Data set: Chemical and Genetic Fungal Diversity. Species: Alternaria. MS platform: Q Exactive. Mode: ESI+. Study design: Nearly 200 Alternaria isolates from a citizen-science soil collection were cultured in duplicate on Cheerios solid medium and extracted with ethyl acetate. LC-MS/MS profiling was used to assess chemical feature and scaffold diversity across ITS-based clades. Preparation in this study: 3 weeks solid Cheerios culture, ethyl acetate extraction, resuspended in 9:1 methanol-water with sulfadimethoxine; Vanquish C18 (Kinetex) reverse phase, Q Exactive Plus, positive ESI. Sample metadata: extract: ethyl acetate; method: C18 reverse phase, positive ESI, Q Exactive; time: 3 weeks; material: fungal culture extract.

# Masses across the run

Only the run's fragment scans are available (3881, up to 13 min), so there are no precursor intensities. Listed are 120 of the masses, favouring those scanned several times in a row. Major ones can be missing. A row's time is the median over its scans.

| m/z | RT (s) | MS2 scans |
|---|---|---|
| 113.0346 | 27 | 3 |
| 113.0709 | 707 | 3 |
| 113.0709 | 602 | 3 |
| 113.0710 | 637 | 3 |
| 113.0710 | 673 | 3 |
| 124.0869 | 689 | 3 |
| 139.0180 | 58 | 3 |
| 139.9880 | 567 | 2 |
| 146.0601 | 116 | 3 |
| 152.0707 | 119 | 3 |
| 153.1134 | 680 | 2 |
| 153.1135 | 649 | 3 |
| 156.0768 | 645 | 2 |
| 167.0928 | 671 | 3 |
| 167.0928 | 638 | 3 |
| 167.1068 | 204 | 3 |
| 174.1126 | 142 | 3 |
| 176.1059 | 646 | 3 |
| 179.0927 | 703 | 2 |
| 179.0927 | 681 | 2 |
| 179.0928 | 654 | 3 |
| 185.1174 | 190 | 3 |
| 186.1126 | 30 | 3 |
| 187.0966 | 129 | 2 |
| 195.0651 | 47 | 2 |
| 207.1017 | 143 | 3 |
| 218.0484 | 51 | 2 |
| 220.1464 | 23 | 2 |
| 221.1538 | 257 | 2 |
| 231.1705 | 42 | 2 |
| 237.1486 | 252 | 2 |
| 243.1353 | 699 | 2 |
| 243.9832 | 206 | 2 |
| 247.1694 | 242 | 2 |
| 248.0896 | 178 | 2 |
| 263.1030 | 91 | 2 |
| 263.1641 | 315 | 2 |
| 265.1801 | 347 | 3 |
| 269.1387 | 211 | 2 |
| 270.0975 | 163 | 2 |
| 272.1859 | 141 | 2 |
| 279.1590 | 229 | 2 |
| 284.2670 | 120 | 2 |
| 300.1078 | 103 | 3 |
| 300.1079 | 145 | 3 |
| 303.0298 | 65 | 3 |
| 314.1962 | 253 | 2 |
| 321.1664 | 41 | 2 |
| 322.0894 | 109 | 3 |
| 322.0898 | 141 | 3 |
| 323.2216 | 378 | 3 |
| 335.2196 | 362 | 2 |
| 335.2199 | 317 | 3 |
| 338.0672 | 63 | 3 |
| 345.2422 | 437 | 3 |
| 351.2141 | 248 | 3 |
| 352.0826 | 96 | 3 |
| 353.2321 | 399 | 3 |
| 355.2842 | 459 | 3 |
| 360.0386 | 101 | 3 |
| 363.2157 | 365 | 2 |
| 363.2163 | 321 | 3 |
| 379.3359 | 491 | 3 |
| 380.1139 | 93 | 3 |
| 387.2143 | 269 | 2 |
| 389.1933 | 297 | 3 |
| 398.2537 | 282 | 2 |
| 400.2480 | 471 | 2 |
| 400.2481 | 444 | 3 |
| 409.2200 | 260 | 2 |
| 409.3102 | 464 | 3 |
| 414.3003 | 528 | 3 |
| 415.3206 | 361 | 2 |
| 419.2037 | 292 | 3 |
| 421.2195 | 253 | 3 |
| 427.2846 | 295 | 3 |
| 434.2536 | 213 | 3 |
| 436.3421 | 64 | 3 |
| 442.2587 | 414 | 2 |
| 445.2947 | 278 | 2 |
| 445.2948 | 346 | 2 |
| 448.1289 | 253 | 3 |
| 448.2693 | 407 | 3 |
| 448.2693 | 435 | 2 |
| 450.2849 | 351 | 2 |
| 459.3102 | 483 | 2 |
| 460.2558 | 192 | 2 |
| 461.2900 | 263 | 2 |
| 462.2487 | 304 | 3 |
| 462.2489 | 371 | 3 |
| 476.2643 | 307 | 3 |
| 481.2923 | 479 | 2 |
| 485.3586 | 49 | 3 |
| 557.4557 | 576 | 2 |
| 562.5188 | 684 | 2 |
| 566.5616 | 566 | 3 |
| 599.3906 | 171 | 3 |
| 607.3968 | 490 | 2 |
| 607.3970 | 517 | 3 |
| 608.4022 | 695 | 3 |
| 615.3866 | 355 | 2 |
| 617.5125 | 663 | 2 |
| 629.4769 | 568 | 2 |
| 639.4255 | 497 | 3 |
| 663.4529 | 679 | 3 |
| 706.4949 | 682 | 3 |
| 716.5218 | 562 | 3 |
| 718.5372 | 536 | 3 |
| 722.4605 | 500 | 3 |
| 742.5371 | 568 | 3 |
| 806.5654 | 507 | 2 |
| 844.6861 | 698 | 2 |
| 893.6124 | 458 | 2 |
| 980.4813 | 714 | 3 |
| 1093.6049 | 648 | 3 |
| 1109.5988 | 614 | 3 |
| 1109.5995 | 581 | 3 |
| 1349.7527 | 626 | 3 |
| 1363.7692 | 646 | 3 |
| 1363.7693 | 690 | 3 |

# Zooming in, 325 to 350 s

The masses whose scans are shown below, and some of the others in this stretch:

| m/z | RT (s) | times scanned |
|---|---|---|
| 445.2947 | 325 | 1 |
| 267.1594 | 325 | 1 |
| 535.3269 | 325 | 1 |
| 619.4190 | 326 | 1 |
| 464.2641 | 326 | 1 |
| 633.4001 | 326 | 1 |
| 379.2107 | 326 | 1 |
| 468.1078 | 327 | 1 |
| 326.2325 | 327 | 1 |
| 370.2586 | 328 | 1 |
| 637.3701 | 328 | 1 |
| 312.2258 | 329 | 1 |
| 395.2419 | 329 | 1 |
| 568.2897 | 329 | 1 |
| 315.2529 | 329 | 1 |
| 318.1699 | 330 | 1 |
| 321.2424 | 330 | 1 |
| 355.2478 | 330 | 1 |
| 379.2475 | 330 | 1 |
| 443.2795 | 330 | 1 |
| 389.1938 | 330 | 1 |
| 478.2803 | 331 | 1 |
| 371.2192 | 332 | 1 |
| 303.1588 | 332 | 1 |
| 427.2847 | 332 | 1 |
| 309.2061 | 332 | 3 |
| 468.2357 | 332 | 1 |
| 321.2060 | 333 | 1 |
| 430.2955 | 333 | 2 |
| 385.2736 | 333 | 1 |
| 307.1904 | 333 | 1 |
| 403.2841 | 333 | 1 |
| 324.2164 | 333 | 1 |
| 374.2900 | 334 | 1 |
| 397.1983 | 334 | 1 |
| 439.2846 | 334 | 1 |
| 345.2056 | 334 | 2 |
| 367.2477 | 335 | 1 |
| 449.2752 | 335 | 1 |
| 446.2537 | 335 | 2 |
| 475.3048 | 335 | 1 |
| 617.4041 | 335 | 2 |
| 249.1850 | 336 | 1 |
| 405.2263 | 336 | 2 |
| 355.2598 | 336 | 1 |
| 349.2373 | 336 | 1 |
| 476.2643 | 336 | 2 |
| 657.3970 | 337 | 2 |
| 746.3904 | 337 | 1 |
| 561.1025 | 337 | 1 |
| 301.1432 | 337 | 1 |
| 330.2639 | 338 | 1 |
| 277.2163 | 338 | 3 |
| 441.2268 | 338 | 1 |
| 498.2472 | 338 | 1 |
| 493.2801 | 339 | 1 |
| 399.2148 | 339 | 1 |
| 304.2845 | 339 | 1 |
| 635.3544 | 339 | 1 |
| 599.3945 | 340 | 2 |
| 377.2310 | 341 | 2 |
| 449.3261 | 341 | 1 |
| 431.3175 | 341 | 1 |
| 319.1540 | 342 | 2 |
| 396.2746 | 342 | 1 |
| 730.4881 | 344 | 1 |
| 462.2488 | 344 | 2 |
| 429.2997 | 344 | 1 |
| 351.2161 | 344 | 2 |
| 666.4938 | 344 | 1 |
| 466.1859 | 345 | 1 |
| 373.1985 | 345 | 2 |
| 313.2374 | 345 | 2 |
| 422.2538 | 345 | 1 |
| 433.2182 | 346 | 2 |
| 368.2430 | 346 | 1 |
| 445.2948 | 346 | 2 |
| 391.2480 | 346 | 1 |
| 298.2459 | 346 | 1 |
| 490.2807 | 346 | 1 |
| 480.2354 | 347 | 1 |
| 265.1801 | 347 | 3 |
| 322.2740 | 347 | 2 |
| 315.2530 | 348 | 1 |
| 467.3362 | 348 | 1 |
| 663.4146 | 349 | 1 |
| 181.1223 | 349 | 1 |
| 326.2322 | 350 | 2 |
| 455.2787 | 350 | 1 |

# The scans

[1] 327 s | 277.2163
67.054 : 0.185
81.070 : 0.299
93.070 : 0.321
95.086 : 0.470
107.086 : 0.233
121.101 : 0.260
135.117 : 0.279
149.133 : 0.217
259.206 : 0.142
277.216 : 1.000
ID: Ion formula C18H29O2+; adduct and structure open.
Peaks: 277.216: C18H29O2+ (precursor) | 259.206: C18H27O+ (loss of H2O) | 149.133: C11H17+ | 135.117: C10H15+ | 107.086: C8H11+ | 95.086: C7H11+ | 93.070: C7H9+ | 81.070: C6H9+ | 67.054: C5H7+

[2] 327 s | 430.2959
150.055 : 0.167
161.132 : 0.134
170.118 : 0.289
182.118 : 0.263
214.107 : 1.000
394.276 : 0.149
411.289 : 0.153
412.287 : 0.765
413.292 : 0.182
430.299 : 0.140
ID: [M+H]+ of C26H39NO4, probably CCC(C)c1c(O)c(C(=O)C2C3C(C)CC(C)CC3C=CC2C2(C)OC2C)c(O)n1C.
Peaks: 430.299: C26H40NO4+ (precursor) | 214.107: C10H16NO4+ | 182.118: C10H16NO2+ | 170.118: C9H16NO2+ (*c1c(O)c(C(C)CC)n(C)c1O) | 161.132: C12H17+ | 150.055: C8H8NO2+
Ranked candidates for C26H39NO4 [M+H]+: CCC(C)c1c(O)c(C(=O)C2C3C(C)CC(C)CC3C=CC2C2(C)OC2C)c(O)n1C, p=0.71 | C=C(C(C)O)C1C=CC2CC(C)CC(C)C2C1C(O)=C1C(=O)C(C(C)CC)N(C)C1=O, p=0.08 | CC1=CC2CC(C)CC(C)C2C(C(=O)C2=C(O)C(C(C)C)N(C)C2=O)C1C1(C)OC1C, p=0.03 | something else, p=0.18

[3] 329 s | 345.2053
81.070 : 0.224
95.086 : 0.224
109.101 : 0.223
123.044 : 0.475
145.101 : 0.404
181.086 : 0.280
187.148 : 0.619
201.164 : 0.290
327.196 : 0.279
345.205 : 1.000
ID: Ion formula C21H29O4+; adduct and structure open.
Peaks: 345.205: C21H29O4+ (precursor) | 327.196: C21H27O3+ (loss of H2O) | 201.164: C15H21+ | 187.148: C14H19+ | 181.086: C10H13O3+ | 145.101: C11H13+ | 123.044: C7H7O2+ | 109.101: C8H13+ | 95.086: C7H11+ | 81.070: C6H9+

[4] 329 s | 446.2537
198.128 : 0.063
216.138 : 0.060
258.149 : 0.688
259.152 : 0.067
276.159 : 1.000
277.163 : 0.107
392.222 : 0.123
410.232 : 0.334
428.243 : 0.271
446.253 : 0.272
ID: Best ion formula, uncertain: C25H36NO6+.
Peaks: 446.253: C25H36NO6+ (precursor) | 428.243: C25H34NO5+ (loss of H2O) | 410.232: C25H32NO4+ (loss of 2 H2O) | 392.222: C25H30NO3+ (loss of 3 H2O) | 276.159: C16H22NO3+ | 258.149: C16H20NO2+ | 216.138: C14H18NO+ | 198.128: C14H16N+

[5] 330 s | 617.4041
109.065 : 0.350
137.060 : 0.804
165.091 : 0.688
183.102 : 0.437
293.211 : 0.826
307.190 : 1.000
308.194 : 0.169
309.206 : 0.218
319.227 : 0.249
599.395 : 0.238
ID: Formula only (level 4): C36H56O8, [M+H]+.
Peaks: 599.395: C36H55O7+ (loss of H2O) | 319.227: C20H31O3+ | 309.206: C18H29O4+ | 307.190: C18H27O4+ | 293.211: C18H29O3+ | 183.102: C10H15O3+ | 165.091: C10H13O2+ | 137.060: C8H9O2+ | 109.065: C7H9O+

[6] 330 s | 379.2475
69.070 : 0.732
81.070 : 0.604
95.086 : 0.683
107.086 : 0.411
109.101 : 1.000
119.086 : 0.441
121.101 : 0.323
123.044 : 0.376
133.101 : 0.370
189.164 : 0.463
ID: C22H35O5+; most likely C22H34O5 as [M+H]+. No structure assigned. Likely class: Prenol lipids.
Peaks: 189.164: C14H21+ | 123.044: C7H7O2+ | 119.086: C9H11+ | 109.101: C8H13+ | 107.086: C8H11+ | 95.086: C7H11+ | 81.070: C6H9+ | 69.070: C5H9+

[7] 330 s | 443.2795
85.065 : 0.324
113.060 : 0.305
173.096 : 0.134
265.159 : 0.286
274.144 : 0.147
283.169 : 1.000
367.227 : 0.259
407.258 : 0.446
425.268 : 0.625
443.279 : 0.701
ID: Ion formula C27H39O5+; adduct and structure open.
Peaks: 443.279: C27H39O5+ (precursor) | 425.268: C27H37O4+ (loss of H2O) | 407.258: C27H35O3+ (loss of 2 H2O) | 367.227: C24H31O3+ (loss of C3H8O2) | 283.169: C19H23O2+ | 265.159: C19H21O+ | 173.096: C12H13O+ | 113.060: C6H9O2+ | 85.065: C5H9O+

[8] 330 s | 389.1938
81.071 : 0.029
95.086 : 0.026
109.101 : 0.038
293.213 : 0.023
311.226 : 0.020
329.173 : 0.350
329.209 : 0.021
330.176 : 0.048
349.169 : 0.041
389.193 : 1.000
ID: C20H30NaO6+; most likely C20H30O6 as [M+Na]+. No structure assigned.
Peaks: 389.193: C20H30NaO6+ (precursor) | 329.173: C18H26NaO4+ (loss of C2H4O2) | 109.101: C8H13+ | 95.086: C7H11+ | 81.071: C6H9+

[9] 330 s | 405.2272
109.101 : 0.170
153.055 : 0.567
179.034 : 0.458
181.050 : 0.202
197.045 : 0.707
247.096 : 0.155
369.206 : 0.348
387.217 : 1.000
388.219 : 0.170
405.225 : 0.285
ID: Ion formula C23H33O6+; adduct and structure open.
Peaks: 405.225: C23H33O6+ (precursor) | 387.217: C23H31O5+ (loss of H2O) | 369.206: C23H29O4+ (loss of 2 H2O) | 247.096: C14H15O4+ | 197.045: C9H9O5+ | 181.050: C9H9O4+ | 179.034: C9H7O4+ | 153.055: C8H9O3+ | 109.101: C8H13+

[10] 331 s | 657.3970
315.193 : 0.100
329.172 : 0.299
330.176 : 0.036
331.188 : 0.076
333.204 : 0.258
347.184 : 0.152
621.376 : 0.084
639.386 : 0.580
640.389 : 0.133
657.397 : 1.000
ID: C36H58NaO9+; most likely C36H58O9 as [M+Na]+. No structure assigned.
Peaks: 657.397: C36H58NaO9+ (precursor) | 639.386: C36H56NaO8+ (loss of H2O) | 333.204: C18H30NaO4+ | 331.188: C18H28NaO4+ | 329.172: C18H26NaO4+ | 315.193: C18H28NaO3+

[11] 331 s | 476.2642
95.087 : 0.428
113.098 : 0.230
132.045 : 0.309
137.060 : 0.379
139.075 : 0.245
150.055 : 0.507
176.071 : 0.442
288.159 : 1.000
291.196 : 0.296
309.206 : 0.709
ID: Ion formula C26H38NO7+; adduct and structure open.
Peaks: 309.206: C18H29O4+ | 291.196: C18H27O3+ | 288.159: C17H22NO3+ | 176.071: C10H10NO2+ | 150.055: C8H8NO2+ | 139.075: C8H11O2+ | 137.060: C8H9O2+ | 132.045: C8H6NO+

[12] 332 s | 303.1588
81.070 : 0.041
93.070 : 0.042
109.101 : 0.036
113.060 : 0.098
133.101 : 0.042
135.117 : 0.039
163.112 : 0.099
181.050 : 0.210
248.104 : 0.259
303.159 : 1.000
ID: Ion formula C18H23O4+; adduct and structure open.
Peaks: 303.159: C18H23O4+ (precursor) | 248.104: C14H16O4+• | 181.050: C9H9O4+ | 163.112: C11H15O+ | 135.117: C10H15+ | 113.060: C6H9O2+ | 109.101: C8H13+ | 93.070: C7H9+ | 81.070: C6H9+

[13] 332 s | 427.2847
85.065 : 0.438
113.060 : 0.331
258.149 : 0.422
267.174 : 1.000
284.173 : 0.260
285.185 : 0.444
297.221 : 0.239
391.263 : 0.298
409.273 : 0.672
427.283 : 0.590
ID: Ion formula C27H39O4+; adduct and structure open. Likely class: Steroids and steroid derivatives.
Peaks: 427.283: C27H39O4+ (precursor) | 409.273: C27H37O3+ (loss of H2O) | 391.263: C27H35O2+ (loss of 2 H2O) | 297.221: C21H29O+ | 285.185: C19H25O2+ | 267.174: C19H23O+ | 113.060: C6H9O2+ | 85.065: C5H9O+

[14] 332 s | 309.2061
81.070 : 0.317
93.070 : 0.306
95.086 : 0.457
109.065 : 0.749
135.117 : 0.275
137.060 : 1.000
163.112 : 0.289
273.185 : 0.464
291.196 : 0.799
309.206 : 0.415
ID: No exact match. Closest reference: FA 18:2;O3 ([M+H-2H2O]+ 293.2111), shifted by +15.9949 (+O). Ion formula C18H29O4+. Treat the relationship as a lead only.
Peaks: 309.206: C18H29O4+ (precursor) | 291.196: C18H27O3+ (loss of H2O) | 273.185: C18H25O2+ (loss of 2 H2O) | 163.112: C11H15O+ | 137.060: C8H9O2+ | 135.117: C10H15+ | 109.065: C7H9O+ | 95.086: C7H11+ | 93.070: C7H9+ | 81.070: C6H9+

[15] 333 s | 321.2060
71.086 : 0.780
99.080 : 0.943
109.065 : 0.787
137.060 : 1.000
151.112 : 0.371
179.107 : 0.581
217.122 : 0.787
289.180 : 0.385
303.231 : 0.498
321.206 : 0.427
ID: Ion formula C19H29O4+; adduct and structure open.
Peaks: 321.206: C19H29O4+ (precursor) | 289.180: C18H25O3+ (loss of CH4O) | 217.122: C14H17O2+ | 179.107: C11H15O2+ | 151.112: C10H15O+ | 137.060: C8H9O2+ | 109.065: C7H9O+ | 99.080: C6H11O+ | 71.086: C5H11+

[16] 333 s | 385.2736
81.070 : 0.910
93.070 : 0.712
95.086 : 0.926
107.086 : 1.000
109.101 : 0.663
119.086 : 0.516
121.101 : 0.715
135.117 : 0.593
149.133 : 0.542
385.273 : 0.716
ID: Ion formula C25H37O3+; adduct and structure open. Likely class: Prenol lipids.
Peaks: 385.273: C25H37O3+ (precursor) | 149.133: C11H17+ | 135.117: C10H15+ | 119.086: C9H11+ | 109.101: C8H13+ | 107.086: C8H11+ | 95.086: C7H11+ | 93.070: C7H9+ | 81.070: C6H9+

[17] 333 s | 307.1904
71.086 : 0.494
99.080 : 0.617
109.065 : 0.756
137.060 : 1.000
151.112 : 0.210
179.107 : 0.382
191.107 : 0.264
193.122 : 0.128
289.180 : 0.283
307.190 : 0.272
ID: Ion formula C18H27O4+; adduct and structure open.
Peaks: 307.190: C18H27O4+ (precursor) | 289.180: C18H25O3+ (loss of H2O) | 193.122: C12H17O2+ | 191.107: C12H15O2+ | 179.107: C11H15O2+ | 151.112: C10H15O+ | 137.060: C8H9O2+ | 109.065: C7H9O+ | 99.080: C6H11O+ | 71.086: C5H11+

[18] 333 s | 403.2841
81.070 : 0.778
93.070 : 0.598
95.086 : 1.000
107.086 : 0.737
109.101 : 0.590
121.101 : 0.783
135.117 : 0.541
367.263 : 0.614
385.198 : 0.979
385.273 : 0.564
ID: Tentatively terpestacin, CC1=CCC2(C)C(=O)C(O)=C(C(C)CO)C2CC=C(C)C(O)CCC(C)=CCC1 (C25H38O4, [M+H]+).
Peaks: 385.273: C25H37O3+ (loss of H2O) | 367.263: C25H35O2+ (loss of 2 H2O) | 135.117: C10H15+ | 109.101: C8H13+ | 107.086: C8H11+ | 95.086: C7H11+ | 93.070: C7H9+ | 81.070: C6H9+
Ranked candidates for C25H38O4 [M+H]+: terpestacin, CC1=CCC2(C)C(=O)C(O)=C(C(C)CO)C2CC=C(C)C(O)CCC(C)=CCC1, p=0.51 | something else, p=0.49

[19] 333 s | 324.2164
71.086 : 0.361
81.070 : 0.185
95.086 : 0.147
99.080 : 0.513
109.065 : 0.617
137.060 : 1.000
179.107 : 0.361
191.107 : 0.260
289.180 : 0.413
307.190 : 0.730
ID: C18H30NO4+; most likely C18H26O4 as [M+NH4]+. No structure assigned.
Peaks: 307.190: C18H27O4+ (loss of NH3) | 289.180: C18H25O3+ (loss of H2O + NH3) | 191.107: C12H15O2+ | 179.107: C11H15O2+ | 137.060: C8H9O2+ | 109.065: C7H9O+ | 99.080: C6H11O+ | 95.086: C7H11+ | 81.070: C6H9+ | 71.086: C5H11+

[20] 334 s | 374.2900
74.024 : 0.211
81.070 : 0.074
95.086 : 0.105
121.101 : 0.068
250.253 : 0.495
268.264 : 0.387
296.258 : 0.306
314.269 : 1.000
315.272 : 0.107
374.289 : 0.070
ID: C20H40NO5+; most likely C20H39NO5 as [M+H]+. No structure assigned. Likely class: Carboxylic acids and derivatives.
Peaks: 374.289: C20H40NO5+ (precursor) | 314.269: C18H36NO3+ (loss of C2H4O2) | 296.258: C18H34NO2+ (loss of C2H6O3) | 268.264: C17H34NO+ | 250.253: C17H32N+ | 95.086: C7H11+ | 81.070: C6H9+ | 74.024: C2H4NO2+
Ranked candidates for C20H39NO5 [M+H]+: CCCCCCCCCCCCCC(CC(O)C(N)C(=O)O)OC(C)=O (in silico), p=0.12 | something else, p=0.88

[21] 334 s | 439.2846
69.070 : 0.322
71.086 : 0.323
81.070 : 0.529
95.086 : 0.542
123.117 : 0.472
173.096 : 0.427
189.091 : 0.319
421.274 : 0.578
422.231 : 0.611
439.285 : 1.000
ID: Ion formula C28H39O4+; adduct and structure open.
Peaks: 439.285: C28H39O4+ (precursor) | 421.274: C28H37O3+ (loss of H2O) | 189.091: C12H13O2+ | 173.096: C12H13O+ | 123.117: C9H15+ | 95.086: C7H11+ | 81.070: C6H9+ | 71.086: C5H11+ | 69.070: C5H9+

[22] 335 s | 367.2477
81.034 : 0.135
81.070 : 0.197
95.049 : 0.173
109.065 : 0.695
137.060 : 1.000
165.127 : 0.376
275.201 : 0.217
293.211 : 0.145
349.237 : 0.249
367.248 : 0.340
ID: Ion formula C21H35O5+; adduct and structure open.
Peaks: 367.248: C21H35O5+ (precursor) | 349.237: C21H33O4+ (loss of H2O) | 293.211: C18H29O3+ (loss of C3H6O2) | 275.201: C18H27O2+ (loss of C3H8O3) | 165.127: C11H17O+ | 137.060: C8H9O2+ | 109.065: C7H9O+ | 95.049: C6H7O+ | 81.070: C6H9+ | 81.034: C5H5O+

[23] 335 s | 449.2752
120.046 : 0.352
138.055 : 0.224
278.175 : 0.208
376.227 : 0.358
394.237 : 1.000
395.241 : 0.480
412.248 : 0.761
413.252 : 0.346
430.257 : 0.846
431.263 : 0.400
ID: By mass alone: 138.055 C7H8NO2+. Candidate ion formulas, none certain: C23H37N4O5+ 0.12. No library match.

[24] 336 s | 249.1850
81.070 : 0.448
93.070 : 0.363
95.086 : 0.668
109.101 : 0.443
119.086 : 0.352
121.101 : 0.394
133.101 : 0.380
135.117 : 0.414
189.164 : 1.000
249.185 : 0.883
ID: Ion formula C16H25O2+; adduct and structure open.
Peaks: 249.185: C16H25O2+ (precursor) | 189.164: C14H21+ (loss of C2H4O2) | 135.117: C10H15+ | 119.086: C9H11+ | 109.101: C8H13+ | 95.086: C7H11+ | 93.070: C7H9+ | 81.070: C6H9+

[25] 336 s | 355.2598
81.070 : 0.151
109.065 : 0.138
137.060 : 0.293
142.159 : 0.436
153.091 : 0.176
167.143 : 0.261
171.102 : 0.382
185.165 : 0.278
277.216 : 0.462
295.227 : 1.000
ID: Level 4: C19H34N2O4 | [M+H]+.
Peaks: 295.227: C18H31O3+ (loss of CH4N2O) | 277.216: C18H29O2+ (loss of CH6N2O2) | 185.165: C10H21N2O+ | 171.102: C9H15O3+ | 167.143: C11H19O+ | 153.091: C9H13O2+ | 142.159: C9H20N+ | 137.060: C8H9O2+ | 109.065: C7H9O+ | 81.070: C6H9+

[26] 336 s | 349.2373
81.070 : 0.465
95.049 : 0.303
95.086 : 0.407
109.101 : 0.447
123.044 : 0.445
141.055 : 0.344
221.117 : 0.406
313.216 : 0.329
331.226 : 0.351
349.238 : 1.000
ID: Ion formula C21H33O4+; adduct and structure open.
Peaks: 349.238: C21H33O4+ (precursor) | 331.226: C21H31O3+ (loss of H2O) | 313.216: C21H29O2+ (loss of 2 H2O) | 221.117: C13H17O3+ | 141.055: C7H9O3+ | 123.044: C7H7O2+ | 109.101: C8H13+ | 95.086: C7H11+ | 95.049: C6H7O+ | 81.070: C6H9+

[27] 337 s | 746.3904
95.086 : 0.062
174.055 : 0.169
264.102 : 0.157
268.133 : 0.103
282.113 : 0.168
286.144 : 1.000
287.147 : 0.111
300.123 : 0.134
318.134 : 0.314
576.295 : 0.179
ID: Candidate ion formulas, none certain: C43H56NO10+ 0.72. The first would be C43H55NO10 as [M+H]+. Under C43H56NO10+: fragment formulas: 576.295 C34H42NO7+, 318.134 C17H20NO5+, 300.123 C17H18NO4+, 286.144 C17H20NO3+, 282.113 C17H16NO3+, 268.133 C17H18NO2+, 264.102 C17H14NO2+, 174.055 C10H8NO2+, 95.086 C7H11+. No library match.

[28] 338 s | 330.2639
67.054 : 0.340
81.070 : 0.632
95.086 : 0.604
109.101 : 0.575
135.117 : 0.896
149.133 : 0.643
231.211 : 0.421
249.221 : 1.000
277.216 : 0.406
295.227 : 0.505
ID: C18H36NO4+; most likely C18H32O4 as [M+NH4]+. No structure assigned.
Peaks: 295.227: C18H31O3+ (loss of H2O + NH3) | 277.216: C18H29O2+ (loss of 2 H2O + NH3) | 249.221: C17H29O+ | 231.211: C17H27+ | 149.133: C11H17+ | 135.117: C10H15+ | 109.101: C8H13+ | 95.086: C7H11+ | 81.070: C6H9+ | 67.054: C5H7+

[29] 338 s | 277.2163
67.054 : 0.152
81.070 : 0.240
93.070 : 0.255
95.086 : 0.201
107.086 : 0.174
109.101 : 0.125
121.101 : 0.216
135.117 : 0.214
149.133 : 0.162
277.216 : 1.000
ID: Ion formula C18H29O2+; adduct and structure open.
Peaks: 277.216: C18H29O2+ (precursor) | 149.133: C11H17+ | 135.117: C10H15+ | 109.101: C8H13+ | 107.086: C8H11+ | 95.086: C7H11+ | 93.070: C7H9+ | 81.070: C6H9+ | 67.054: C5H7+

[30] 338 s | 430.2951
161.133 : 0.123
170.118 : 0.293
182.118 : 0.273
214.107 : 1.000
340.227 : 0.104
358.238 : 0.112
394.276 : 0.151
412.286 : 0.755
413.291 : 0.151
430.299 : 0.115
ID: [M+H]+ of C26H39NO4; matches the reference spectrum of CCC(C)c1c(O)c(C(=O)C2C3C(C)CC(C)CC3C=CC2C2(C)OC2C)c(O)n1C.
Peaks: 430.299: C26H40NO4+ (precursor) | 412.286: C26H38NO3+ (loss of H2O) | 358.238: C22H32NO3+ (*C1C=CC2CC(C)CC(C)C2C1C(=O)c1c(O)c(C(C)CC)n(C)c1O) | 340.227: C22H30NO2+ (loss of C4H10O2) | 214.107: C10H16NO4+ | 182.118: C10H16NO2+ | 170.118: C9H16NO2+ (*c1c(O)c(C(C)CC)n(C)c1O) | 161.133: C12H17+

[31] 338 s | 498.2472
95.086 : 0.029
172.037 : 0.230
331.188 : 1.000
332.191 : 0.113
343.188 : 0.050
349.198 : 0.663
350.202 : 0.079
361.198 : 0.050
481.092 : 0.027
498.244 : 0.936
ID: Best ion formula, uncertain: C26H37NNaO7+. Another ion of the same compound would help confirm this.
Peaks: 498.244: C26H37NNaO7+ (precursor) | 361.198: C19H30NaO5+ | 349.198: C18H30NaO5+ | 343.188: C19H28NaO4+ | 331.188: C18H28NaO4+ | 172.037: C8H7NNaO2+

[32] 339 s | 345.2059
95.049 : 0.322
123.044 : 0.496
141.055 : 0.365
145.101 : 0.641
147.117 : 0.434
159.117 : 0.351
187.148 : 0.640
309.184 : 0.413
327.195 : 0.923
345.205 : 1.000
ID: Ion formula C21H29O4+; adduct and structure open.
Peaks: 345.205: C21H29O4+ (precursor) | 327.195: C21H27O3+ (loss of H2O) | 309.184: C21H25O2+ (loss of 2 H2O) | 187.148: C14H19+ | 159.117: C12H15+ | 147.117: C11H15+ | 145.101: C11H13+ | 141.055: C7H9O3+ | 123.044: C7H7O2+ | 95.049: C6H7O+

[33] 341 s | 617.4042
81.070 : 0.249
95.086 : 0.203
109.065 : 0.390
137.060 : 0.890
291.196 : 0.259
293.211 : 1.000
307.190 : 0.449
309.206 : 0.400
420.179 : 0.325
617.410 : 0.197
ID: Best formula C36H56O8 as [M+H]+; not identified further.
Peaks: 617.410: C36H57O8+ (precursor) | 420.179: C22H28O8+• | 309.206: C18H29O4+ | 307.190: C18H27O4+ | 293.211: C18H29O3+ | 291.196: C18H27O3+ | 137.060: C8H9O2+ | 109.065: C7H9O+ | 95.086: C7H11+ | 81.070: C6H9+

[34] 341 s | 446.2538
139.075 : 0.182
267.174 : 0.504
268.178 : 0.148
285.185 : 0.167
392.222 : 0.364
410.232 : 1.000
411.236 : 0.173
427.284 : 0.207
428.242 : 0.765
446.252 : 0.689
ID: Ion formula C25H36NO6+; adduct and structure open.
Peaks: 446.252: C25H36NO6+ (precursor) | 428.242: C25H34NO5+ (loss of H2O) | 410.232: C25H32NO4+ (loss of 2 H2O) | 392.222: C25H30NO3+ (loss of 3 H2O) | 285.185: C19H25O2+ | 267.174: C19H23O+ | 139.075: C8H11O2+

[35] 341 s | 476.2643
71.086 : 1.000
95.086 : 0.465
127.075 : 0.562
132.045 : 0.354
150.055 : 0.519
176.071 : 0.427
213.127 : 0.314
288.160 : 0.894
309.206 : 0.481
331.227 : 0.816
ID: Best ion formula, uncertain: C26H38NO7+.
Peaks: 331.227: C21H31O3+ | 309.206: C18H29O4+ | 288.160: C17H22NO3+ | 213.127: C15H17O+ | 176.071: C10H10NO2+ | 150.055: C8H8NO2+ | 132.045: C8H6NO+ | 127.075: C7H11O2+ | 95.086: C7H11+ | 71.086: C5H11+

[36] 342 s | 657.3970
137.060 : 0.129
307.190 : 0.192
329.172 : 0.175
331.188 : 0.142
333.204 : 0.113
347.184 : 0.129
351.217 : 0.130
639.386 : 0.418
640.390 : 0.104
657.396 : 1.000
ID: C36H58NaO9+; most likely C36H58O9 as [M+Na]+. No structure assigned.
Peaks: 657.396: C36H58NaO9+ (precursor) | 639.386: C36H56NaO8+ (loss of H2O) | 351.217: C20H31O5+ | 347.184: C18H28NaO5+ | 333.204: C18H30NaO4+ | 331.188: C18H28NaO4+ | 329.172: C18H26NaO4+ | 307.190: C18H27O4+ | 137.060: C8H9O2+

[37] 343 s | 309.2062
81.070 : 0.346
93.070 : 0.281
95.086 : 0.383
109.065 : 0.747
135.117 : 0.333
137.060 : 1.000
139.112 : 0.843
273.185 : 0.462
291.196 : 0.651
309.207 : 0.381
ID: Ion formula C18H29O4+; adduct and structure open.
Peaks: 309.207: C18H29O4+ (precursor) | 291.196: C18H27O3+ (loss of H2O) | 273.185: C18H25O2+ (loss of 2 H2O) | 139.112: C9H15O+ | 137.060: C8H9O2+ | 135.117: C10H15+ | 109.065: C7H9O+ | 95.086: C7H11+ | 93.070: C7H9+ | 81.070: C6H9+

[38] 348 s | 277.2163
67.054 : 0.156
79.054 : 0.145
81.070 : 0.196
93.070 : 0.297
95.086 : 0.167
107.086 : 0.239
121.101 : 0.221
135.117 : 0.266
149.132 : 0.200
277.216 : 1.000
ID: Ion formula C18H29O2+; adduct and structure open.
Peaks: 277.216: C18H29O2+ (precursor) | 149.132: C11H17+ | 135.117: C10H15+ | 107.086: C8H11+ | 95.086: C7H11+ | 93.070: C7H9+ | 81.070: C6H9+ | 79.054: C6H7+ | 67.054: C5H7+

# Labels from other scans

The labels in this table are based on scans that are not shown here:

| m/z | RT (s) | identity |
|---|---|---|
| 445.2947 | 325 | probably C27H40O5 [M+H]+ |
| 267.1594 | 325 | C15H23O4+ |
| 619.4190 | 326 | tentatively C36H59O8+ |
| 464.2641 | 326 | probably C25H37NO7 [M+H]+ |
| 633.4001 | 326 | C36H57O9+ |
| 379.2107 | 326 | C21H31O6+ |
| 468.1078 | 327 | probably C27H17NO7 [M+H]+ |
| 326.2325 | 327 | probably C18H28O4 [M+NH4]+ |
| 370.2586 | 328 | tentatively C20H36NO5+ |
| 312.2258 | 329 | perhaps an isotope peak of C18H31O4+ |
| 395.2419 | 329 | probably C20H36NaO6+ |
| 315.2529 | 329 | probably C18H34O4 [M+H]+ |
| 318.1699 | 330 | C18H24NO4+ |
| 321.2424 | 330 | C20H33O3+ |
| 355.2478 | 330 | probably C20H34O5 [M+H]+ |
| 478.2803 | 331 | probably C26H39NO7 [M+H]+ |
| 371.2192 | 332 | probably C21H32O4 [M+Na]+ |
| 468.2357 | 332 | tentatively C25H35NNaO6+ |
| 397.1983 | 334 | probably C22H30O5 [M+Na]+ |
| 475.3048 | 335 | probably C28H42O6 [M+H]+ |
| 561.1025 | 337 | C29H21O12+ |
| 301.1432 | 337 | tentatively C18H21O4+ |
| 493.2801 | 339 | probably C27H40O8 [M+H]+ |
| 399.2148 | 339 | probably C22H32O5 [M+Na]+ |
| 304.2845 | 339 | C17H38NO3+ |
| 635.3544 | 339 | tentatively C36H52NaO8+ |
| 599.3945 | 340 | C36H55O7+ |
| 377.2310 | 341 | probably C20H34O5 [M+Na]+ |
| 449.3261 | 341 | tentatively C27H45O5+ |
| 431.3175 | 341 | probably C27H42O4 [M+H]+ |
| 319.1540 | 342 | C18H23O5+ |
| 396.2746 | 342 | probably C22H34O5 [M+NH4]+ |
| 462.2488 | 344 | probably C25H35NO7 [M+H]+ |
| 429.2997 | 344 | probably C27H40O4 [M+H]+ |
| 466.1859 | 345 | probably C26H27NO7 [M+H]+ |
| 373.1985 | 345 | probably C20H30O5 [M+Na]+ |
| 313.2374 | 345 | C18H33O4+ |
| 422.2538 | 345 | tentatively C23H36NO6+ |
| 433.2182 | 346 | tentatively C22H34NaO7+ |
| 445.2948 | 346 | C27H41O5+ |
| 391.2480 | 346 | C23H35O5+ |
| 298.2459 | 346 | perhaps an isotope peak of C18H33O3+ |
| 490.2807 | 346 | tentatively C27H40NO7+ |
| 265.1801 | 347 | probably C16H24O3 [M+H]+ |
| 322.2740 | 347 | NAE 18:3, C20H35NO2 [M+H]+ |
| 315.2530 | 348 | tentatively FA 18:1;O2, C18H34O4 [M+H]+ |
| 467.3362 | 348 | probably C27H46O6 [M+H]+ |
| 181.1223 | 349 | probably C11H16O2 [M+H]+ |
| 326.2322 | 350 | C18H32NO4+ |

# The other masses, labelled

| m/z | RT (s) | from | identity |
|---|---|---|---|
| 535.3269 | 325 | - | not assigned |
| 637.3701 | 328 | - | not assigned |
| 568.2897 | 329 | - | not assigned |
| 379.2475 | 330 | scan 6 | probably C22H34O5 [M+H]+ |
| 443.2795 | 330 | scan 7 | C27H39O5+ |
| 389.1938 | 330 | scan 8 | probably C20H30O6 [M+Na]+ |
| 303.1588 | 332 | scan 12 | C18H23O4+ |
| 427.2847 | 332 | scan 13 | C27H39O4+ |
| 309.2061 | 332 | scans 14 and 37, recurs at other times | C18H29O4+ (perhaps background, or a peak's tail) |
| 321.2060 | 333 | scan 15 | C19H29O4+ |
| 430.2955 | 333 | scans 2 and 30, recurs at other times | likely CCC(C)c1c(O)c(C(=O)C2C3C(C)CC(C)CC3C=CC2C2(C)OC2C)c(O)n1C, C26H39NO4 [M+H]+ (perhaps background, or a peak's tail) |
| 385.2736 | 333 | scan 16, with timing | probably [M+H-H2O]+ of the molecule that gives 403.2841 (tentatively terpestacin) |
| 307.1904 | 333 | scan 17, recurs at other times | C18H27O4+ (perhaps background, or a peak's tail) |
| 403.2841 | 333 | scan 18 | tentatively terpestacin, C25H38O4 [M+H]+ |
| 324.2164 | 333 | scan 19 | probably C18H26O4 [M+NH4]+ |
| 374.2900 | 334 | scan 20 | probably C20H39NO5 [M+H]+ |
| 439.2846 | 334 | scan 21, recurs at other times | C28H39O4+ (perhaps background, or a peak's tail) |
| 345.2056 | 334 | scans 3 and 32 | C21H29O4+ |
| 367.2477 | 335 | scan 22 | C21H35O5+ |
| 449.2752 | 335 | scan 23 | not assigned |
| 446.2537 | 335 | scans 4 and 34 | tentatively C25H36NO6+ |
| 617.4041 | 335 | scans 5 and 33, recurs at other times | probably C36H56O8 [M+H]+ (perhaps background, or a peak's tail) |
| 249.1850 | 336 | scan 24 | C16H25O2+ |
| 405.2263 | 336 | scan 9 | C23H33O6+ |
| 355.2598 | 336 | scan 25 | probably C19H34N2O4 [M+H]+ |
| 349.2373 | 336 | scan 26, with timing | probably [M+H]+ of the molecule that gives 371.2192 (C21H32O4) |
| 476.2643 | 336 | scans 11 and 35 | C26H38NO7+ |
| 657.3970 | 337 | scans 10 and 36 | probably C36H58O9 [M+Na]+ |
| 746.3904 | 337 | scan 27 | not assigned |
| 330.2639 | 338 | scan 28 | probably C18H32O4 [M+NH4]+ |
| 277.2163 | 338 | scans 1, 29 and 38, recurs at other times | C18H29O2+ (perhaps background, or a peak's tail) |
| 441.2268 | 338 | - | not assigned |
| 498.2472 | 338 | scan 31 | tentatively C26H37NNaO7+ |
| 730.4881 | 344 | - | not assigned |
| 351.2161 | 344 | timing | probably [M+H]+ of the molecule that gives 373.1985 (C20H30O5) |
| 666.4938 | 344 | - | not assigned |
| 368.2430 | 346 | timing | probably [M+NH4]+ of the molecule that gives 373.1985 (C20H30O5) |
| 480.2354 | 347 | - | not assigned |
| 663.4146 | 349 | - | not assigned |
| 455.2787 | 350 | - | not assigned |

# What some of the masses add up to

- At 332 s, 2 masses probably come from one molecule, C21H32O4: 371.2192 [M+Na]+ and 349.2373 [M+H]+.
- At 333 s, 2 masses probably come from one molecule, tentatively terpestacin (C25H38O4): 403.2841 [M+H]+ and 385.2736 [M+H-H2O]+.
- At 345 s, 3 masses probably come from one molecule, C20H30O5: 373.1985 [M+Na]+, 351.2161 [M+H]+ and 368.2430 [M+NH4]+.